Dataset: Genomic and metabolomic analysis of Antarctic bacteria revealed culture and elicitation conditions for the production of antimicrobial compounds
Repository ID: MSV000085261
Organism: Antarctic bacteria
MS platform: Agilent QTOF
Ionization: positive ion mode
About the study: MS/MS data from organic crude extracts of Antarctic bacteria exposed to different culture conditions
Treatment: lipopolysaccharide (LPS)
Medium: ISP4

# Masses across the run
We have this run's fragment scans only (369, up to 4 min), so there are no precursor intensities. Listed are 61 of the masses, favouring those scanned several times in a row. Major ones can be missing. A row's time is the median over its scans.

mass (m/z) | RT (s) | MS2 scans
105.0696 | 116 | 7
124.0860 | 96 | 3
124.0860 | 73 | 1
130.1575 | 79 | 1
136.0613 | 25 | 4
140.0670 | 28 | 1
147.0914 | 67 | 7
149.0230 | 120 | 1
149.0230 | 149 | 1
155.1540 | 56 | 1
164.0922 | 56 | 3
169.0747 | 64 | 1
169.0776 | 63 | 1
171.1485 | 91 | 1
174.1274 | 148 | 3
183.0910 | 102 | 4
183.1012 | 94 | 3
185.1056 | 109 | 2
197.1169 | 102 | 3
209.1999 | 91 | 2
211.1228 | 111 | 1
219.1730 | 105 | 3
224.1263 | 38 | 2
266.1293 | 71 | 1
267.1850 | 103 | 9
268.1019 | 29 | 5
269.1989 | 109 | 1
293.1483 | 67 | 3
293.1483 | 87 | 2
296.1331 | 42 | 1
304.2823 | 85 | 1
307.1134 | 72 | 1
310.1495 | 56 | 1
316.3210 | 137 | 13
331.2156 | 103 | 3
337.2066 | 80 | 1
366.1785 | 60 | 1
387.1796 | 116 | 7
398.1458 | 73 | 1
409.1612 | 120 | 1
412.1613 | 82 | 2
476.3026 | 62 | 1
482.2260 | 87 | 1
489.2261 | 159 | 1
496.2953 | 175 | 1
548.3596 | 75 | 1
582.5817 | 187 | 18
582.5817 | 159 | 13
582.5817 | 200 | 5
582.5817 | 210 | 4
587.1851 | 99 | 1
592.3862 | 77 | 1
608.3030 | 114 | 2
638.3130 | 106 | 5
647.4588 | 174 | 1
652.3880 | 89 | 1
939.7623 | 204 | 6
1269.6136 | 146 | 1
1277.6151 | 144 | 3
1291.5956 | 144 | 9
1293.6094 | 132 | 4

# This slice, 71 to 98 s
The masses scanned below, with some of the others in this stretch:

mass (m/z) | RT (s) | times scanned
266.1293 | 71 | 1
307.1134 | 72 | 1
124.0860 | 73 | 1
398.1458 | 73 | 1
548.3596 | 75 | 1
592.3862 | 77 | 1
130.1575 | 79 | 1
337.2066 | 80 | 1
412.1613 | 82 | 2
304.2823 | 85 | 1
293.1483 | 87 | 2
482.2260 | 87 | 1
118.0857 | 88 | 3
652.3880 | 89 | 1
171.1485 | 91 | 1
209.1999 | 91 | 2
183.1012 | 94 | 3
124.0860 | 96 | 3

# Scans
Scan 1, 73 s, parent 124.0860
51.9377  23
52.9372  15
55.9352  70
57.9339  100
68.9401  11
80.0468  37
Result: Reads as inorganic or metal-containing ion. (p = 0.80)

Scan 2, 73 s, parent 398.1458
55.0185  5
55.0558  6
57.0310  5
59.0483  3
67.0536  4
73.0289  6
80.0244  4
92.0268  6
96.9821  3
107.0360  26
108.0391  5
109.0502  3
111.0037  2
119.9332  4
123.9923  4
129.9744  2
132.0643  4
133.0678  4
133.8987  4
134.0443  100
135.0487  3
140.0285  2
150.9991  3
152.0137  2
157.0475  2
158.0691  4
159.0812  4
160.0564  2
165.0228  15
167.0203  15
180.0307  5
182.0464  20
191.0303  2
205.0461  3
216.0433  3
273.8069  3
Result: C16H24N5O5S+; most likely C16H23N5O5S as [M+H]+. No structure assigned. (p = 0.80).
Structure candidates for C16H23N5O5S [M+H]+, most likely first: 2-Methylthioribosyl-trans-zeatin, CSc1nc(NCC=C(C)CO)c2ncn(C3OC(CO)C(O)C3O)c2n1, p=14%; C=C(C)CC(O)Nc1nc(SC)nc2c1ncn2C1OC(CO)C(O)C1O, p=4%; none of these, p=82%
Peak formulas, by exact mass: 55.0185 C3H3O+; 73.0289 C3H5O2+; 80.0244 C3H2N3+; 132.0643 C5H10NO3+; 167.0203 C5H3N4O3+

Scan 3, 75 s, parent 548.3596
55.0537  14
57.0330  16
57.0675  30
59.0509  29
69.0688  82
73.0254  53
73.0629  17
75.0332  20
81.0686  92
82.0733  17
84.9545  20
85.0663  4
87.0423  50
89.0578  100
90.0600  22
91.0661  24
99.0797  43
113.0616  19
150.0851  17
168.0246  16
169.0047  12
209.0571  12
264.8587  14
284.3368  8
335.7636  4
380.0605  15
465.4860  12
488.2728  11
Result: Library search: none. Formula: undetermined. Fragments with one fitting formula: 89.0578 C4H9O2+, 87.0423 C4H7O2+, 69.0688 C5H9+, 57.0330 C3H5O+, 55.0537 C4H7+. Often a marker: 89.0578 (polyethylene glycol unit); isomers are possible.

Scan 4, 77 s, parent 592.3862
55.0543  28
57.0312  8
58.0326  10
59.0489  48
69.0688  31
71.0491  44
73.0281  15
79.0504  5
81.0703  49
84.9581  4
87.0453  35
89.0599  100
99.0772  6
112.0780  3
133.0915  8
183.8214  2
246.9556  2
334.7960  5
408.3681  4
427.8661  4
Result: Ion formula probably C26H58NO13+. (p = 0.51).
Structure candidates for C26H54O13 [M+NH4]+, most likely first: CCC(CO)(COCCOCCOCCOCCOCCO)COCCOCCOCCOCCOCCO (in silico), p=11%; none of these, p=89%
Peak formulas, by exact mass: 55.0543 C4H7+; 59.0489 C3H7O+; 69.0688 C5H9+; 71.0491 C4H7O+; 73.0281 C3H5O2+; 81.0703 C6H9+; 87.0453 C4H7O2+; 89.0599 C4H9O2+

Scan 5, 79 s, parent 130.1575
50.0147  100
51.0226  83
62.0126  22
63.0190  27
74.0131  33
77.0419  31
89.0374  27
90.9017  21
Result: Ion formula probably C8H20N+. This scan alone may not settle the call.

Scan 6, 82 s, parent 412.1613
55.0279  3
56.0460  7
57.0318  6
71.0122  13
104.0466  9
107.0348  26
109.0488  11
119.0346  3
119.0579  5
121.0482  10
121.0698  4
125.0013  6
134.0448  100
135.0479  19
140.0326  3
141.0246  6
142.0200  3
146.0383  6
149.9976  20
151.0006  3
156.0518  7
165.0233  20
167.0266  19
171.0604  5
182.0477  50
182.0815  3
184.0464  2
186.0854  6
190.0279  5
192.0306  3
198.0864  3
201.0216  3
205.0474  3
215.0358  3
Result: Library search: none. Formula: undetermined. Fragments with one fitting formula: 71.0122 C3H3O2+, 57.0318 C3H5O+.

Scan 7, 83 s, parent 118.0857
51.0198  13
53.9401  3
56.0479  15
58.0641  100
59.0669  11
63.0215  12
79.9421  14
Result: The ion is C5H12NO2+. (p = 0.98).
Peak formulas, by exact mass: 56.0479 C3H6N+ loss of C2H6O2; 58.0641 C3H8N+ loss of C2H4O2

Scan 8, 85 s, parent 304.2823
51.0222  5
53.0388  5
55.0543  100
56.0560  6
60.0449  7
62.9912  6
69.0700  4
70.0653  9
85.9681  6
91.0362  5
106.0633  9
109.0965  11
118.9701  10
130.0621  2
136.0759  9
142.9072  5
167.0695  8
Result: Ion formula probably C17H38NO3+. This scan alone may not settle the call. (p = 0.71).
Peak formulas, by exact mass: 51.0222 C4H3+; 53.0388 C4H5+; 55.0543 C4H7+; 60.0449 C2H6NO+; 70.0653 C4H8N+

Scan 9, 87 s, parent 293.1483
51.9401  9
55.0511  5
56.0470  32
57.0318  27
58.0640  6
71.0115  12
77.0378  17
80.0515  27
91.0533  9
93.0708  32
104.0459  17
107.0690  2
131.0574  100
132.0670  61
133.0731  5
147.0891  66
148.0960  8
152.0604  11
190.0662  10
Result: C15H21N2O4+; most likely C15H20N2O4 as [M+H]+. No structure assigned. (p = 0.94). Likely class: Nucleoside and nucleotide analogues.
Peak formulas, by exact mass: 57.0318 C3H5O+; 58.0640 C3H8N+; 71.0115 C3H3O2+; 77.0378 C6H5+; 91.0533 C7H7+; 93.0708 C7H9+; 148.0960 C6H14NO3+; 190.0662 C14H8N+

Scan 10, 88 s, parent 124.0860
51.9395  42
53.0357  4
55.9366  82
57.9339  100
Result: Reads as inorganic or metal-containing ion. (p = 0.80)

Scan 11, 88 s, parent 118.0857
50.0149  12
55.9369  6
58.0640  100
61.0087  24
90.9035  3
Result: The ion is C5H12NO2+. (p = 0.91).
Peak formulas, by exact mass: 58.0640 C3H8N+ loss of C2H4O2

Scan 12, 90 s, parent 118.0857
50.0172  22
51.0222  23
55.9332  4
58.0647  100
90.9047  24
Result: The ion is C5H12NO2+. (p = 0.99).
Peak formulas, by exact mass: 51.0222 C4H3+; 58.0647 C3H8N+ loss of C2H4O2

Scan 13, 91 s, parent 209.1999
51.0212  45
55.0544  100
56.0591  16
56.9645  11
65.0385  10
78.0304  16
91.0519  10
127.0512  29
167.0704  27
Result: The ion is C13H25N2+. This scan alone may not settle the call. (p = 0.96).
Structure candidates for C13H24N2 [M+H]+, most likely first: N,N'-dicyclohexylmethanimidamide, C(=NC1CCCCC1)NC1CCCCC1, p=13%; none of these, p=87%
Peak formulas, by exact mass: 51.0212 C4H3+; 55.0544 C4H7+; 65.0385 C5H5+

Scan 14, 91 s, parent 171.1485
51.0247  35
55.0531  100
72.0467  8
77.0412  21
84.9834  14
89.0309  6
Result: C9H19N2O+; most likely C9H18N2O as [M+H]+. No structure assigned. This scan alone may not settle the call. (p = 0.88).
Peak formulas, by exact mass: 55.0531 C4H7+

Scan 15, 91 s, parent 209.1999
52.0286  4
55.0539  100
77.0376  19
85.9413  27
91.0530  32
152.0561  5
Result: Ion formula probably C13H25N2+. (p = 0.78).
Peak formulas, by exact mass: 55.0539 C4H7+; 77.0376 C6H5+; 91.0530 C7H7+

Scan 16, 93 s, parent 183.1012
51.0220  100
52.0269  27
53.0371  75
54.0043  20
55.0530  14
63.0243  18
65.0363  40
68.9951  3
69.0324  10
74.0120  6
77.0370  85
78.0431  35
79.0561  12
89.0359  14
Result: C10H15O3+; most likely C10H14O3 as [M+H]+. No structure assigned. (p = 0.96).
Peak formulas, by exact mass: 51.0220 C4H3+; 53.0371 C4H5+; 55.0530 C4H7+; 63.0243 C5H3+; 69.0324 C4H5O+; 77.0370 C6H5+

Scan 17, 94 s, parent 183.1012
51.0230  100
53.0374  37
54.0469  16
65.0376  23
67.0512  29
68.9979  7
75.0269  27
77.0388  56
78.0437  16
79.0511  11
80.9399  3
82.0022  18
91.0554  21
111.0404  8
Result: C10H15O3+; most likely C10H14O3 as [M+H]+. No structure assigned. (p = 0.94).
Peak formulas, by exact mass: 51.0230 C4H3+; 53.0374 C4H5+; 65.0376 C5H5+; 68.9979 C3HO2+; 77.0388 C6H5+; 91.0554 C7H7+ loss of C3H8O3

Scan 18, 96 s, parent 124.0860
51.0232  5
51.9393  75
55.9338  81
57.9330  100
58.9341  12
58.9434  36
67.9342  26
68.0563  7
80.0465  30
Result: Reads as inorganic or metal-containing ion. (p = 0.80)

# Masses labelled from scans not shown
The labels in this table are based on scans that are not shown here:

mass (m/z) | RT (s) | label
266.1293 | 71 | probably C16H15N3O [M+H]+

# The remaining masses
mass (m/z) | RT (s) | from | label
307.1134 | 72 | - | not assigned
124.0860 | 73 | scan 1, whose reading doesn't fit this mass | not assigned
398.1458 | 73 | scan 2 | probably C16H23N5O5S [M+H]+
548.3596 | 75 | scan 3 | not assigned
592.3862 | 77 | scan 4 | tentatively C26H58NO13+
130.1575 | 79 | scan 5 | tentatively C8H20N+
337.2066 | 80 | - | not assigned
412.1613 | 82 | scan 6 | not assigned
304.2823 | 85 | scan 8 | tentatively C17H38NO3+
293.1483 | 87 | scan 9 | probably C15H20N2O4 [M+H]+
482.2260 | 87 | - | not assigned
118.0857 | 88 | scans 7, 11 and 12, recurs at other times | C5H12NO2+ (perhaps background, or a peak's tail)
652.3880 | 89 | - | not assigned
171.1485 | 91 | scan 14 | probably C9H18N2O [M+H]+
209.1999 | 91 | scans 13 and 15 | probably C13H25N2+
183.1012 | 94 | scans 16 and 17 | probably C10H14O3 [M+H]+
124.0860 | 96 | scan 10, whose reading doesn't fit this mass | not assigned